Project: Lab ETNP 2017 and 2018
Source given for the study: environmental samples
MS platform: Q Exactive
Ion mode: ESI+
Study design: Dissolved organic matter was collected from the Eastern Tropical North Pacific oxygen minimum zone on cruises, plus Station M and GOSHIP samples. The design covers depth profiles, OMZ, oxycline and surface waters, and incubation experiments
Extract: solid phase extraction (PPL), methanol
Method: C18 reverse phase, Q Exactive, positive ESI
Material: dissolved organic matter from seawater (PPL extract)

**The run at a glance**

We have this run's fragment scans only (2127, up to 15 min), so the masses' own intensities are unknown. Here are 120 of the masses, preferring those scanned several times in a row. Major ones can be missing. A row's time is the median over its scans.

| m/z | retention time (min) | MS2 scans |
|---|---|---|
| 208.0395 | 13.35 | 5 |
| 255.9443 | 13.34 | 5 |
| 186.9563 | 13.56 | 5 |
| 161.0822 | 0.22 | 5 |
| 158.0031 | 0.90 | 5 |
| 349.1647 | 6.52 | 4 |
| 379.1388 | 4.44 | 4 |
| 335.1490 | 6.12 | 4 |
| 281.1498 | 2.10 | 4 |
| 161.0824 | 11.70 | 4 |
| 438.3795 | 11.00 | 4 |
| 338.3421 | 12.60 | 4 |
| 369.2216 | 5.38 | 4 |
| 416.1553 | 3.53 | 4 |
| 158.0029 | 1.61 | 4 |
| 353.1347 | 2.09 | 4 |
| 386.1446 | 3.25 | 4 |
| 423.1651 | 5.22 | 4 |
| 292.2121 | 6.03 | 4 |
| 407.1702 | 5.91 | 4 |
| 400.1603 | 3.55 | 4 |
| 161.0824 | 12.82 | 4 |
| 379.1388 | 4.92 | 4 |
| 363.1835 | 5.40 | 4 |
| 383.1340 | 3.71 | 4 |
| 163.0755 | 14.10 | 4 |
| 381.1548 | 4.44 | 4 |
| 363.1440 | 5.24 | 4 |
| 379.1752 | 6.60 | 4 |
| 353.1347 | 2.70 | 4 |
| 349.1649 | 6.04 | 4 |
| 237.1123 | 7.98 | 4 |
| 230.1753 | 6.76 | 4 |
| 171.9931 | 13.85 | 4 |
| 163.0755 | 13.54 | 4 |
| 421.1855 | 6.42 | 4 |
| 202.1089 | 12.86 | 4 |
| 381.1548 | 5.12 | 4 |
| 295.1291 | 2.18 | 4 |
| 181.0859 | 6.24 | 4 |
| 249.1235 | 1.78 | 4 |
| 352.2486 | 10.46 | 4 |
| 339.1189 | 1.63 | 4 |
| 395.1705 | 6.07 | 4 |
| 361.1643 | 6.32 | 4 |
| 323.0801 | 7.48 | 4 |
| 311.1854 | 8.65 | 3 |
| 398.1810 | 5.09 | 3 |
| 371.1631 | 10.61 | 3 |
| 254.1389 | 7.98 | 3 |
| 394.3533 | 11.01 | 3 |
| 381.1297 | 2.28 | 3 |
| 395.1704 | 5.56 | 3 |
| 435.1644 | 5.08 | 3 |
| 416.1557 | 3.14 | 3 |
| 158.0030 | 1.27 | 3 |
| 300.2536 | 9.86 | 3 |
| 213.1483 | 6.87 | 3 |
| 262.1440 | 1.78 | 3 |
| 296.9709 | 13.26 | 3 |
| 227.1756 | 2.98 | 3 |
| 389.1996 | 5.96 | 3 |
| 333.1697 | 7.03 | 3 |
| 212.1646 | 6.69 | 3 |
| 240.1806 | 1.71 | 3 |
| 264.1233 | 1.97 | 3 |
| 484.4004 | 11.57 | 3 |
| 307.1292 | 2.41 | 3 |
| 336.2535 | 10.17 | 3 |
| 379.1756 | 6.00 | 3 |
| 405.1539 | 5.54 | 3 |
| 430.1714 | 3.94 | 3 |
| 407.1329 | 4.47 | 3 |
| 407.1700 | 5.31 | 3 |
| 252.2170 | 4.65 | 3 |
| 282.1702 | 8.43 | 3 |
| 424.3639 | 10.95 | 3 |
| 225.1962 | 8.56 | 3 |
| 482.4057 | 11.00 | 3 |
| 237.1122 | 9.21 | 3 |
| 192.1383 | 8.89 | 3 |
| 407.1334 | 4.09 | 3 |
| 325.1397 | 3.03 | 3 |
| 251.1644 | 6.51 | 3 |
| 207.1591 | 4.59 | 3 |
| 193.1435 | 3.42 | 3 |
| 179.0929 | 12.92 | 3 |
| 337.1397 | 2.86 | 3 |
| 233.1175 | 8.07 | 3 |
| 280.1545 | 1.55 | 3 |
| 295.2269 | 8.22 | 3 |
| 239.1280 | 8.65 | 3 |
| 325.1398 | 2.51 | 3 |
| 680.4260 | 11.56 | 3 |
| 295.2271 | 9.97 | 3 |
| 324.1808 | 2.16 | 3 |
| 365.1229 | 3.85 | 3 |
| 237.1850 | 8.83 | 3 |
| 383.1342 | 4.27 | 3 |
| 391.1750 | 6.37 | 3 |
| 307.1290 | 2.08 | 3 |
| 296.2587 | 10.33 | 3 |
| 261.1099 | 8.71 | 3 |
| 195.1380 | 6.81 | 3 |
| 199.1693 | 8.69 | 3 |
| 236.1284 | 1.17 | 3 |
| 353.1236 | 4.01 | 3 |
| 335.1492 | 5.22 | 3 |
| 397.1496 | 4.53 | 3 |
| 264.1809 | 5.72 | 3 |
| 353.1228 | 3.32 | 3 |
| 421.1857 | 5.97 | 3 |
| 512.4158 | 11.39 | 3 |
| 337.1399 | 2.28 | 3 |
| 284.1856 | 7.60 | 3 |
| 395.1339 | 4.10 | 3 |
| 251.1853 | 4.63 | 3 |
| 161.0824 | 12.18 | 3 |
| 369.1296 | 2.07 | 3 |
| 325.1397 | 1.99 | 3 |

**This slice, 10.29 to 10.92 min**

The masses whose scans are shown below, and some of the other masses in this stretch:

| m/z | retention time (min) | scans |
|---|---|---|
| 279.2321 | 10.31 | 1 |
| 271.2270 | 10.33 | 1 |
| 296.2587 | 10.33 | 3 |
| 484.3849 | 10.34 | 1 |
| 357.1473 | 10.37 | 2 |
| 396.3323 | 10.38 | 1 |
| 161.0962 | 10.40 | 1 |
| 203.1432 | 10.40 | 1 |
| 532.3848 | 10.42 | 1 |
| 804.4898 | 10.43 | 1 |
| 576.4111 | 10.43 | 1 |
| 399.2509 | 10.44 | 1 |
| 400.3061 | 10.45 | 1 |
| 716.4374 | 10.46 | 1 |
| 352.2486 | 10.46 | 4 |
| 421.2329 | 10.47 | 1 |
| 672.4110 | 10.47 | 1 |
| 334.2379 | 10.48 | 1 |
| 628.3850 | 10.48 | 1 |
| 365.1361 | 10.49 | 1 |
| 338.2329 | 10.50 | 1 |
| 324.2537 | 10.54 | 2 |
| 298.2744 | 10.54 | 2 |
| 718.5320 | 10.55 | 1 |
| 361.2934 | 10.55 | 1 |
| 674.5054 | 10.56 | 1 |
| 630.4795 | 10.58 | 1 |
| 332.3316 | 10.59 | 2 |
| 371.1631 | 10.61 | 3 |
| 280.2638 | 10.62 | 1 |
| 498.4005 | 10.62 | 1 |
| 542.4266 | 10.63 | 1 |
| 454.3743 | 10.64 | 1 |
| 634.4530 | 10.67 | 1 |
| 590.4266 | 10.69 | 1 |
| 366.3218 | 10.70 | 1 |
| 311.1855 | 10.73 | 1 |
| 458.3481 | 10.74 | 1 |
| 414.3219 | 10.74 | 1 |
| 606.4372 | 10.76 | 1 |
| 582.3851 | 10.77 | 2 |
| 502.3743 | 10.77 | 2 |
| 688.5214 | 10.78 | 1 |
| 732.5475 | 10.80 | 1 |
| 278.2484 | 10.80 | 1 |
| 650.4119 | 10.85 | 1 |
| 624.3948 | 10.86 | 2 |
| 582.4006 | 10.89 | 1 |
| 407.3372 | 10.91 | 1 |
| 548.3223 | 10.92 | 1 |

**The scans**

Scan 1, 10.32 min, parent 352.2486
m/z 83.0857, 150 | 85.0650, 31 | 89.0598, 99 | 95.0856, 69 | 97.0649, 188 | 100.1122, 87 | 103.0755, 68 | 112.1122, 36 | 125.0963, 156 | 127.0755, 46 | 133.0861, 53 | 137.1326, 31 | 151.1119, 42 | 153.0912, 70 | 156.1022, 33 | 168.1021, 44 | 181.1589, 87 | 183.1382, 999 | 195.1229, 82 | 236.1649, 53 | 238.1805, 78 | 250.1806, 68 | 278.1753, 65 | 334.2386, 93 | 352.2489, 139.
Composition C20H34NO4+; not identified further.
Peak assignments: 352.2489 = C20H34NO4+ (precursor); 334.2386 = C20H32NO3+; 278.1753 = C16H24NO3+; 250.1806 = C15H24NO2+; 238.1805 = C14H24NO2+; 236.1649 = C14H22NO2+; 183.1382 = C11H19O2+; 181.1589 = C12H21O+; 168.1021 = C9H14NO2+; 153.0912 = C9H13O2+; 151.1119 = C10H15O+; 127.0755 = C7H11O2+; 125.0963 = C8H13O+; 103.0755 = C5H11O2+; 100.1122 = C6H14N+; 97.0649 = C6H9O+; 95.0856 = C7H11+; 83.0857 = C6H11+

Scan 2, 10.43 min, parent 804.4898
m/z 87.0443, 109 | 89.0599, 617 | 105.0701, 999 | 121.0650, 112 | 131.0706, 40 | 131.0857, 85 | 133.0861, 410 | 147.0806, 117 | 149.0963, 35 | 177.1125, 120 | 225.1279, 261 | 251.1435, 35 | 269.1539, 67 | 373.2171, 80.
C44H70NO12+; most likely C44H66O12 as [M+NH4]+. No structure assigned.
Peak assignments: 373.2171 = C26H29O2+; 269.1539 = C18H21O2+; 225.1279 = C16H17O+; 147.0806 = C10H11O+; 131.0857 = C10H11+; 121.0650 = C8H9O+; 105.0701 = C8H9+; 87.0443 = C4H7O2+

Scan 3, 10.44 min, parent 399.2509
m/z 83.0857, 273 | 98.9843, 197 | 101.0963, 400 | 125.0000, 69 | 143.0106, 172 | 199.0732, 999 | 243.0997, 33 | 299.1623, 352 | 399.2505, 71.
[M+H]+ of Tri(butoxyethyl)phosphate (C18H39O7P); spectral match. CCCCOCCOP(=O)(OCCOCCCC)OCCOCCCC.
Peak assignments: 399.2505 = C18H40O7P+ (precursor); 299.1623 = C12H28O6P+ from *OP(=O)(OCCOCCCC)OCCOCCCC; 243.0997 = C8H20O6P+; 199.0732 = C6H16O5P+; 143.0106 = C2H8O5P+; 125.0000 = C2H6O4P+; 101.0963 = C6H13O+ from *CCOCCCC; 98.9843 = H4O4P+; 83.0857 = C6H11+

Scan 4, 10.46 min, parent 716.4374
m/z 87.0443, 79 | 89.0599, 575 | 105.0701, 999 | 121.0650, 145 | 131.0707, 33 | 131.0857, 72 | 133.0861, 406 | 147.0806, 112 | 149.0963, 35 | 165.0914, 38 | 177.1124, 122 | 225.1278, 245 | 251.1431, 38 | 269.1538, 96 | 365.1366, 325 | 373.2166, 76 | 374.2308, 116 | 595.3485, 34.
Tentative composition C40H62NO10+.
Peak assignments: 373.2166 = C26H29O2+; 269.1538 = C18H21O2+; 225.1278 = C16H17O+; 147.0806 = C10H11O+; 131.0857 = C10H11+; 121.0650 = C8H9O+; 105.0701 = C8H9+; 87.0443 = C4H7O2+

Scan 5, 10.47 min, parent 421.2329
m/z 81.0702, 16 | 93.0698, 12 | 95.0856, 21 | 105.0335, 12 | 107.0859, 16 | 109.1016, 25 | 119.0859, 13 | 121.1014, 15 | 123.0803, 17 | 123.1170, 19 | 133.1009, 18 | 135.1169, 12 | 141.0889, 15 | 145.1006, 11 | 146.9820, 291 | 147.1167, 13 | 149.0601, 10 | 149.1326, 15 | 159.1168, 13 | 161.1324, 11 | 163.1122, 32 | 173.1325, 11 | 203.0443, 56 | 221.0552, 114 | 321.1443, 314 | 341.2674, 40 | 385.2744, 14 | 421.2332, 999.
Appears at about the same time as scan 3, and together they fit one molecule, C18H39O7P, as [M+H]+ there and [M+Na]+ here. So this ion is probably C18H39NaO7P+.
Peak assignments: 421.2332 = C18H39NaO7P+ (precursor); 341.2674 = C18H38NaO4+; 321.1443 = C12H27NaO6P+; 221.0552 = C6H15NaO5P+; 203.0443 = C6H13NaO4P+; 163.1122 = C11H15O+; 159.1168 = C12H15+; 149.1326 = C11H17+; 147.1167 = C11H15+; 146.9820 = C2H5NaO4P+; 141.0889 = C6H14NaO2+; 133.1009 = C10H13+; 123.1170 = C9H15+; 123.0803 = C8H11O+; 121.1014 = C9H13+; 119.0859 = C9H11+; 109.1016 = C8H13+; 107.0859 = C8H11+; 95.0856 = C7H11+; 81.0702 = C6H9+
Chance of each structure for C18H39O7P [M+Na]+: Tri(butoxyethyl)phosphate, CCCCOCCOP(=O)(OCCOCCCC)OCCOCCCC: 0.16; something else: 0.84

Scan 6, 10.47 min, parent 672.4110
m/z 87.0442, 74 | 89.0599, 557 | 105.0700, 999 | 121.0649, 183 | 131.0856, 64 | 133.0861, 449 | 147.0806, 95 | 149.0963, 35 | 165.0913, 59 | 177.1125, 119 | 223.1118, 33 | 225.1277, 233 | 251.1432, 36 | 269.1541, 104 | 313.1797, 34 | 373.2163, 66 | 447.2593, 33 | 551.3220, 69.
Tentative formulas, best first: C38H58NO9+ 0.89. Under C38H58NO9+: fragment formulas: 551.3220 C30H47O9+, 269.1541 C18H21O2+, 225.1277 C16H17O+, 165.0913 C10H13O2+, 147.0806 C10H11O+, 131.0856 C10H11+, 121.0649 C8H9O+, 105.0700 C8H9+, 87.0442 C4H7O2+.

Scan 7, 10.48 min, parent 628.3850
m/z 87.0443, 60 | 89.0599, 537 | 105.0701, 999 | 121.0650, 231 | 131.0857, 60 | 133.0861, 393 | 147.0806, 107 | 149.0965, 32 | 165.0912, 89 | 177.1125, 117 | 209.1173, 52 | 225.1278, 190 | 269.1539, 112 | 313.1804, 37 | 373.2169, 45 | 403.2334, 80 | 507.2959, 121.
Tentative formulas, best first: C36H54NO8+ 0.90. Under C36H54NO8+: fragment formulas: 507.2959 C28H43O8+, 403.2334 C20H35O8+, 269.1539 C18H21O2+, 225.1278 C16H17O+, 209.1173 C12H17O3+, 165.0912 C10H13O2+, 147.0806 C10H11O+, 131.0857 C10H11+, 121.0650 C8H9O+, 105.0701 C8H9+, 87.0443 C4H7O2+.

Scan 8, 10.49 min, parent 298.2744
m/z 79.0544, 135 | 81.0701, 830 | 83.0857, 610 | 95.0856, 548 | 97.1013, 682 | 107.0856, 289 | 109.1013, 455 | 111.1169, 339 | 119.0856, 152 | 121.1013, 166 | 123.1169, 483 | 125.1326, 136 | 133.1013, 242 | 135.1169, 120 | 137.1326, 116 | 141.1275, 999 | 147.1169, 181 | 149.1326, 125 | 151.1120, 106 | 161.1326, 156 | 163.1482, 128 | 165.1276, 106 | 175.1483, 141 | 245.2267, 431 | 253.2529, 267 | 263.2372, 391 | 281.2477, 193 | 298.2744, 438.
Composition C18H36NO2+; not identified further. Likely class: Fatty Acyls.
Peak assignments: 298.2744 = C18H36NO2+ (precursor); 281.2477 = C18H33O2+; 263.2372 = C18H31O+; 253.2529 = C17H33O+; 245.2267 = C18H29+; 163.1482 = C12H19+; 161.1326 = C12H17+; 151.1120 = C10H15O+; 149.1326 = C11H17+; 147.1169 = C11H15+; 141.1275 = C9H17O+; 137.1326 = C10H17+; 135.1169 = C10H15+; 133.1013 = C10H13+; 125.1326 = C9H17+; 123.1169 = C9H15+; 121.1013 = C9H13+; 119.0856 = C9H11+; 111.1169 = C8H15+; 109.1013 = C8H13+; 107.0856 = C8H11+; 97.1013 = C7H13+; 95.0856 = C7H11+; 83.0857 = C6H11+; 81.0701 = C6H9+; 79.0544 = C6H7+

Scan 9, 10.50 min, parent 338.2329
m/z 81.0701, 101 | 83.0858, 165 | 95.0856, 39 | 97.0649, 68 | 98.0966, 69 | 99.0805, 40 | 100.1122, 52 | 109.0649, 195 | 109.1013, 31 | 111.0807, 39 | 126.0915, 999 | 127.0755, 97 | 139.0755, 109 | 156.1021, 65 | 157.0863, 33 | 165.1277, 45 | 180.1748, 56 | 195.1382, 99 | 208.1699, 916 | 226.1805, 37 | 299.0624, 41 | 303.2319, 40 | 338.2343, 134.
Composition C19H32NO4+; not identified further.
Peak assignments: 338.2343 = C19H32NO4+ (precursor); 208.1699 = C13H22NO+; 195.1382 = C12H19O2+; 180.1748 = C12H22N+; 165.1277 = C11H17O+; 156.1021 = C8H14NO2+; 139.0755 = C8H11O2+; 127.0755 = C7H11O2+; 126.0915 = C7H12NO+; 109.0649 = C7H9O+; 100.1122 = C6H14N+; 99.0805 = C6H11O+; 98.0966 = C6H12N+; 97.0649 = C6H9O+; 83.0858 = C6H11+; 81.0701 = C6H9+

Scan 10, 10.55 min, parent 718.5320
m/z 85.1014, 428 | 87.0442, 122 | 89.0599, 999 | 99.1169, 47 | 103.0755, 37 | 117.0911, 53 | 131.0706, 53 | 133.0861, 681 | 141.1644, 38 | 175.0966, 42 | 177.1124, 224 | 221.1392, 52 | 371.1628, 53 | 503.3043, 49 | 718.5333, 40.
C35H76NO13+; most likely C35H72O13 as [M+NH4]+. No structure assigned.
Peak assignments: 718.5333 = C35H76NO13+ (precursor); 221.1392 = C10H21O5+; 177.1124 = C8H17O4+; 175.0966 = C8H15O4+; 133.0861 = C6H13O3+; 131.0706 = C6H11O3+; 117.0911 = C6H13O2+; 99.1169 = C7H15+; 89.0599 = C4H9O2+; 87.0442 = C4H7O2+; 85.1014 = C6H13+
Chance of each structure for C35H72O13 [M+NH4]+: CCCCCCCCCCCOCCOCCOCCOCCOCCOCCOCCOCCOCCOCCOCCOCCO: 0.48; something else: 0.52

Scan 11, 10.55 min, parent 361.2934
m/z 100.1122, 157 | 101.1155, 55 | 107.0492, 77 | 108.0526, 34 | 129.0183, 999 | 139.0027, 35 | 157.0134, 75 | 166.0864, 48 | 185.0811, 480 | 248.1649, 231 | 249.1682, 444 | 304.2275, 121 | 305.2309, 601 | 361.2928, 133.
Tentative composition C23H38NO2+. The selected precursor is its M+1 isotope peak.

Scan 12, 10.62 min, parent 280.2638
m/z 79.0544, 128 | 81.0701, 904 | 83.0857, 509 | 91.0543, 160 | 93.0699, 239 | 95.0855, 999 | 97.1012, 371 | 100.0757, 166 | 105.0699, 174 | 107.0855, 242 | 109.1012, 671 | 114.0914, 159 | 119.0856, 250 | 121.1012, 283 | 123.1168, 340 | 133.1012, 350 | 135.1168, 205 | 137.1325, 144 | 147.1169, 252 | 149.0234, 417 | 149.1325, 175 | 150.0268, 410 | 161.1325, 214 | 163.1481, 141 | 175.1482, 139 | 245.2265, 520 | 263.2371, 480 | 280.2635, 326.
Composition C18H34NO+; not identified further.
Peak assignments: 280.2635 = C18H34NO+ (precursor); 263.2371 = C18H31O+; 245.2265 = C18H29+; 163.1481 = C12H19+; 149.1325 = C11H17+; 147.1169 = C11H15+; 137.1325 = C10H17+; 135.1168 = C10H15+; 133.1012 = C10H13+; 123.1168 = C9H15+; 121.1012 = C9H13+; 119.0856 = C9H11+; 114.0914 = C6H12NO+; 109.1012 = C8H13+; 107.0855 = C8H11+; 105.0699 = C8H9+; 100.0757 = C5H10NO+; 97.1012 = C7H13+; 95.0855 = C7H11+; 93.0699 = C7H9+; 91.0543 = C7H7+; 83.0857 = C6H11+; 81.0701 = C6H9+; 79.0544 = C6H7+

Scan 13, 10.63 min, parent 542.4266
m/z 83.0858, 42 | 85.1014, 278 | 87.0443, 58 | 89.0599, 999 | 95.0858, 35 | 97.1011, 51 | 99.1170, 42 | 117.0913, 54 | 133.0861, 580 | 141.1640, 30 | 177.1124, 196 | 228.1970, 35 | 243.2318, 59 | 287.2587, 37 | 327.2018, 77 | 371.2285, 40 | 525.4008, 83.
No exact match. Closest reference: Polidocanol, CCCCCCCCCCCCOCCOCCOCCOCCOCCOCCOCCOCCOCCO ([M+NH4]+ 600.4681), shifted by -58.0419 (-C3H6O). That gives C27H56O9 ([M+NH4]+). The formula is firmer than the structure.
Peak assignments: 525.4008 = C27H57O9+; 371.2285 = C16H35O9+; 327.2018 = C14H31O8+; 243.2318 = C15H31O2+; 177.1124 = C8H17O4+; 133.0861 = C6H13O3+; 117.0913 = C6H13O2+; 99.1170 = C7H15+; 97.1011 = C7H13+; 89.0599 = C4H9O2+; 87.0443 = C4H7O2+; 85.1014 = C6H13+; 83.0858 = C6H11+

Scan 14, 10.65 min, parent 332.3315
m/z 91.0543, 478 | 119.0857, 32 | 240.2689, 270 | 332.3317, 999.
Composition C23H42N+; not identified further.
Peak assignments: 332.3317 = C23H42N+ (precursor); 240.2689 = C16H34N+; 119.0857 = C9H11+; 91.0543 = C7H7+

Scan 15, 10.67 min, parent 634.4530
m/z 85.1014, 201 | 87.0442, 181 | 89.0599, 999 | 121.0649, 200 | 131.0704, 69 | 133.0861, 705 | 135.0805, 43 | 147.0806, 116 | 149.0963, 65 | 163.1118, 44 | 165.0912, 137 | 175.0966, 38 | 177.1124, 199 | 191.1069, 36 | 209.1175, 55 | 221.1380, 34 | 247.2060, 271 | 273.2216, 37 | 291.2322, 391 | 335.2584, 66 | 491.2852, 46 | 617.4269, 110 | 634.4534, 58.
[M+NH4]+, C33H60O10, CCCCCCCCCc1ccc(OCCOCCOCCOCCOCCOCCOCCOCCOCCO)cc1, Nonoxynol-9 [level 2].
Peak assignments: 634.4534 = C33H64NO10+ (precursor); 617.4269 = C33H61O10+; 491.2852 = C24H43O10+ from *c1ccc(OCCOCCOCCOCCOCCOCCOCCOCCOCCO)cc1; 335.2584 = C21H35O3+ from *CCOCCOCCOc1ccc(CCCCCCCCC)cc1; 291.2322 = C19H31O2+ from *CCOCCOc1ccc(CCCCCCCCC)cc1; 273.2216 = C19H29O+; 247.2060 = C17H27O+ from *CCOc1ccc(CCCCCCCCC)cc1; 221.1380 = C10H21O5+ from *CCOCCOCCOCCOCCO; 209.1175 = C12H17O3+; 191.1069 = C12H15O2+; 177.1124 = C8H17O4+ from *CCOCCOCCOCCO; 175.0966 = C8H15O4+; 165.0912 = C10H13O2+; 163.1118 = C11H15O+; 149.0963 = C10H13O+; 147.0806 = C10H11O+; 135.0805 = C9H11O+; 133.0861 = C6H13O3+ from *CCOCCOCCO; 131.0704 = C6H11O3+; 121.0649 = C8H9O+; 89.0599 = C4H9O2+ from *CCOCCO; 87.0442 = C4H7O2+; 85.1014 = C6H13+ from *CCCCCC

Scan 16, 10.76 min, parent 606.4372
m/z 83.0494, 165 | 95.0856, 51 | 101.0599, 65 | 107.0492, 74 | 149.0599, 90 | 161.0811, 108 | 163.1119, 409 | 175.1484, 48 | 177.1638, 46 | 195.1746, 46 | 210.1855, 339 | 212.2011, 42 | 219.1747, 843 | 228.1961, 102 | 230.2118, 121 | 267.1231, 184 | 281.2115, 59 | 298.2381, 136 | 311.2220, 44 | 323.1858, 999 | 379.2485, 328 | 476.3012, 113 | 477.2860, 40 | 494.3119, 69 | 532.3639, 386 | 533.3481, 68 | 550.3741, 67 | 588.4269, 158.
C35H60NO7+; most likely C35H59NO7 as [M+H]+. No structure assigned.
Peak assignments: 588.4269 = C35H58NO6+; 550.3741 = C31H52NO7+; 533.3481 = C31H49O7+; 532.3639 = C31H50NO6+; 494.3119 = C27H44NO7+; 476.3012 = C27H42NO6+; 379.2485 = C22H35O5+; 323.1858 = C18H27O5+; 311.2220 = C18H31O4+; 298.2381 = C17H32NO3+; 281.2115 = C17H29O3+; 267.1231 = C14H19O5+; 230.2118 = C13H28NO2+; 228.1961 = C13H26NO2+; 219.1747 = C15H23O+; 212.2011 = C13H26NO+; 210.1855 = C13H24NO+; 195.1746 = C13H23O+; 177.1638 = C13H21+; 175.1484 = C13H19+; 163.1119 = C11H15O+; 161.0811 = C7H13O4+; 149.0599 = C9H9O2+; 107.0492 = C7H7O+; 101.0599 = C5H9O2+; 95.0856 = C7H11+; 83.0494 = C5H7O+

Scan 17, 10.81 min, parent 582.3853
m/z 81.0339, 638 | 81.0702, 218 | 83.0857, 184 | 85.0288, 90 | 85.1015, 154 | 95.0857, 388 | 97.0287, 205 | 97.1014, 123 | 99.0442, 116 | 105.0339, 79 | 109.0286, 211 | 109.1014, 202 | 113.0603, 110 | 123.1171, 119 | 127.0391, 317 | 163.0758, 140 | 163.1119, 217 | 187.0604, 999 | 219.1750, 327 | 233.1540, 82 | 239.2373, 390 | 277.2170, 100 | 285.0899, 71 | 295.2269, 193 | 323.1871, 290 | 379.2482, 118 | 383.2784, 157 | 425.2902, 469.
C28H56NO11+; most likely C28H52O11 as [M+NH4]+. No structure assigned.
Peak assignments: 295.2269 = C18H31O3+; 277.2170 = C18H29O2+; 239.2373 = C16H31O+; 233.1540 = C15H21O2+; 219.1750 = C15H23O+; 187.0604 = C8H11O5+; 163.1119 = C11H15O+; 163.0758 = C10H11O2+; 127.0391 = C6H7O3+; 123.1171 = C9H15+; 113.0603 = C6H9O2+; 109.1014 = C8H13+; 109.0286 = C6H5O2+; 105.0339 = C7H5O+; 99.0442 = C5H7O2+; 97.1014 = C7H13+; 97.0287 = C5H5O2+; 95.0857 = C7H11+; 85.1015 = C6H13+; 85.0288 = C4H5O2+; 83.0857 = C6H11+; 81.0702 = C6H9+; 81.0339 = C5H5O+

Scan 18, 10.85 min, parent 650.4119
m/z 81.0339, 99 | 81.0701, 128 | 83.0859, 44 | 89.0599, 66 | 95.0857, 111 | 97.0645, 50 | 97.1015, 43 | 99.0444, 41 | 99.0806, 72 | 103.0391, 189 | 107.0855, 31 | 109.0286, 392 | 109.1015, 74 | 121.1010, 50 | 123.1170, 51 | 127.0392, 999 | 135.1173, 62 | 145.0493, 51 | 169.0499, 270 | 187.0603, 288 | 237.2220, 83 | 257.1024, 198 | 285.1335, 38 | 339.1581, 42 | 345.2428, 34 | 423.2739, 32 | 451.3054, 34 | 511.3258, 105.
C32H60NO12+; most likely C32H56O12 as [M+NH4]+. No structure assigned.
Peak assignments: 257.1024 = C12H17O6+; 237.2220 = C16H29O+; 187.0603 = C8H11O5+; 169.0499 = C8H9O4+; 145.0493 = C6H9O4+; 135.1173 = C10H15+; 127.0392 = C6H7O3+; 123.1170 = C9H15+; 121.1010 = C9H13+; 109.1015 = C8H13+; 109.0286 = C6H5O2+; 103.0391 = C4H7O3+; 99.0806 = C6H11O+; 99.0444 = C5H7O2+; 97.1015 = C7H13+; 97.0645 = C6H9O+; 95.0857 = C7H11+; 89.0599 = C4H9O2+; 83.0859 = C6H11+; 81.0701 = C6H9+; 81.0339 = C5H5O+

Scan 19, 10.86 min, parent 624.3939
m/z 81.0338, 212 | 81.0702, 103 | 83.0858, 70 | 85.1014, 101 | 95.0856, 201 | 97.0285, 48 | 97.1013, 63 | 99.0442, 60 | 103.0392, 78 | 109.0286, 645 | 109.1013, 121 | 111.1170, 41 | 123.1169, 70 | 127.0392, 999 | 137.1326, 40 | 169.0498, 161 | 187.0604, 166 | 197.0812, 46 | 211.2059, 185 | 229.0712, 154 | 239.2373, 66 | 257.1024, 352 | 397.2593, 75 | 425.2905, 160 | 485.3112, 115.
C30H58NO12+; most likely C30H54O12 as [M+NH4]+. No structure assigned.
Peak assignments: 257.1024 = C12H17O6+; 239.2373 = C16H31O+; 229.0712 = C10H13O6+; 211.2059 = C14H27O+; 197.0812 = C10H13O4+; 187.0604 = C8H11O5+; 169.0498 = C8H9O4+; 137.1326 = C10H17+; 127.0392 = C6H7O3+; 123.1169 = C9H15+; 111.1170 = C8H15+; 109.1013 = C8H13+; 109.0286 = C6H5O2+; 103.0392 = C4H7O3+; 99.0442 = C5H7O2+; 97.1013 = C7H13+; 97.0285 = C5H5O2+; 95.0856 = C7H11+; 85.1014 = C6H13+; 83.0858 = C6H11+; 81.0702 = C6H9+; 81.0338 = C5H5O+

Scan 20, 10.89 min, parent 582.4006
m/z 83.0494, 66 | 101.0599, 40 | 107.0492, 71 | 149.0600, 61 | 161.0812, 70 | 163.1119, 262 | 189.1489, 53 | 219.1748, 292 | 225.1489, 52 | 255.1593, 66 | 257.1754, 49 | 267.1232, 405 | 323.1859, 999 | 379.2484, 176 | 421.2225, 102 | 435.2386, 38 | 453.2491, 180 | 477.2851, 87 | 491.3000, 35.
C32H56NO8+; most likely C32H52O8 as [M+NH4]+. No structure assigned.
Peak assignments: 453.2491 = C24H37O8+; 379.2484 = C22H35O5+; 323.1859 = C18H27O5+; 267.1232 = C14H19O5+; 257.1754 = C14H25O4+; 255.1593 = C14H23O4+; 225.1489 = C13H21O3+; 219.1748 = C15H23O+; 189.1489 = C10H21O3+; 163.1119 = C11H15O+; 161.0812 = C7H13O4+; 149.0600 = C9H9O2+; 107.0492 = C7H7O+; 101.0599 = C5H9O2+; 83.0494 = C5H7O+

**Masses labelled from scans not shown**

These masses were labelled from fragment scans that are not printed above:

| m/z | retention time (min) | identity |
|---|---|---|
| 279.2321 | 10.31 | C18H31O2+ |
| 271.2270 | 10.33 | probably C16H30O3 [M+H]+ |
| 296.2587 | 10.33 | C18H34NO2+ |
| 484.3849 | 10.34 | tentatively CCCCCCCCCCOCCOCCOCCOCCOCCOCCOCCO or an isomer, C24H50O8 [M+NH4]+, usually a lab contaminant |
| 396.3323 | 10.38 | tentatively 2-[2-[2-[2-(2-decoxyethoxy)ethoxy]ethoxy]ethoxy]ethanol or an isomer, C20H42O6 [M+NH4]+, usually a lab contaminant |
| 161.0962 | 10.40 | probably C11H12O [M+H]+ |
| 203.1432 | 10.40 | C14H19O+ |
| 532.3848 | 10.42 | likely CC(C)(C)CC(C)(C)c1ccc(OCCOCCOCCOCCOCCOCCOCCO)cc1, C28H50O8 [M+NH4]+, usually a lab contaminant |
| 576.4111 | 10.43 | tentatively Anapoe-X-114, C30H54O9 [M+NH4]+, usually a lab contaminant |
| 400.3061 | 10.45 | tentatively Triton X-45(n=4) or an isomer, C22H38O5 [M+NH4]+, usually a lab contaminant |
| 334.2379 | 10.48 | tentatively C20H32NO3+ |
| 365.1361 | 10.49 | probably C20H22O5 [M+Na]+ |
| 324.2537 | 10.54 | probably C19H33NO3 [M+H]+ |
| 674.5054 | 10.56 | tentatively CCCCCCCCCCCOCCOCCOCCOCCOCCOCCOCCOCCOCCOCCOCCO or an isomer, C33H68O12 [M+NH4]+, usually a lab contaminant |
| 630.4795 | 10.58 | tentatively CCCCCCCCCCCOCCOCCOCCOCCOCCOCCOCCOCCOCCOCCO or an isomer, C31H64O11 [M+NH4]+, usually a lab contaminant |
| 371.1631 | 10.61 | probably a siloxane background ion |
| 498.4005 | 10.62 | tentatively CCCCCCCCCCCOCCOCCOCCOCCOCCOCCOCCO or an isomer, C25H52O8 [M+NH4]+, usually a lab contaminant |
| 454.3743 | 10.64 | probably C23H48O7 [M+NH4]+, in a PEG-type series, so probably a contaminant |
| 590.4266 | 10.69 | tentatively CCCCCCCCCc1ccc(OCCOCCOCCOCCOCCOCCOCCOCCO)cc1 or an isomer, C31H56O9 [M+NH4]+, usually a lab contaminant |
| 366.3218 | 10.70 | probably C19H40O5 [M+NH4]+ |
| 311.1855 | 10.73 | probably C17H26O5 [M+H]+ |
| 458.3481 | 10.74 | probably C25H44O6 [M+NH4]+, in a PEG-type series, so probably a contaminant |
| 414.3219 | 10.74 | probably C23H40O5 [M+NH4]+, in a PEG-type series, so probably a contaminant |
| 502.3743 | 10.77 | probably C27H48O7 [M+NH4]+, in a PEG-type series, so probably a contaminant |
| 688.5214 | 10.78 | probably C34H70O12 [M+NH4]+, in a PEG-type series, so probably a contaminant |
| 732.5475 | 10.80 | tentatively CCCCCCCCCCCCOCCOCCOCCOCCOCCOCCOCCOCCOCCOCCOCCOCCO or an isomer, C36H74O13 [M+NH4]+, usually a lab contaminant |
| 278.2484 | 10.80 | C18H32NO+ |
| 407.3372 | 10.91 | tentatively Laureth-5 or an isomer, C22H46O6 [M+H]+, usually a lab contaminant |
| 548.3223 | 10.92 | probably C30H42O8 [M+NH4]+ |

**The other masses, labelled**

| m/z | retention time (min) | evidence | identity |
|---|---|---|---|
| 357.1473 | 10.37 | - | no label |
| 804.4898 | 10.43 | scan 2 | probably C44H66O12 [M+NH4]+ |
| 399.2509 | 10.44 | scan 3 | putatively Tri(butoxyethyl)phosphate, C18H39O7P [M+H]+, usually a lab contaminant |
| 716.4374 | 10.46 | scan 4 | tentatively C40H62NO10+ |
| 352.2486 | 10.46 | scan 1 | C20H34NO4+ |
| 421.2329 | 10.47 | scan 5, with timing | probably [M+Na]+ of the molecule that gives 399.2509 (putatively Tri(butoxyethyl)phosphate), usually a lab contaminant |
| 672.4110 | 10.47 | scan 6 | no label |
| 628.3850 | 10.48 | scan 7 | no label |
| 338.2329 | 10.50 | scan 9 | C19H32NO4+ |
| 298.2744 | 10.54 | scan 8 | C18H36NO2+ |
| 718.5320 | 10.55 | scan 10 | probably C35H72O13 [M+NH4]+, in a PEG-type series, so probably a contaminant |
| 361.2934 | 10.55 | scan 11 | perhaps an isotope peak of C23H38NO2+ |
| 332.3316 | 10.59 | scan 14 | C23H42N+ |
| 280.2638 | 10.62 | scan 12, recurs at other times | C18H34NO+ (perhaps background, or a peak's tail) |
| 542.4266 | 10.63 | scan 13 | probably C27H56O9 [M+NH4]+, in a PEG-type series, so probably a contaminant |
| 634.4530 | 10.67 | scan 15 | putatively Nonoxynol-9, C33H60O10 [M+NH4]+, usually a lab contaminant |
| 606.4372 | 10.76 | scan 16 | probably C35H59NO7 [M+H]+ |
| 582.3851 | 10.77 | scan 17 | probably C28H52O11 [M+NH4]+ |
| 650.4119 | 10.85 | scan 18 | probably C32H56O12 [M+NH4]+ |
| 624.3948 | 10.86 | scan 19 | probably C30H54O12 [M+NH4]+ |
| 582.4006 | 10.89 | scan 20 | probably C32H52O8 [M+NH4]+ |

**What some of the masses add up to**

- At 10.44 min, 2 masses probably come from one molecule, putatively Tri(butoxyethyl)phosphate (C18H39O7P), usually a lab contaminant: 399.2509 [M+H]+ and 421.2329 [M+Na]+.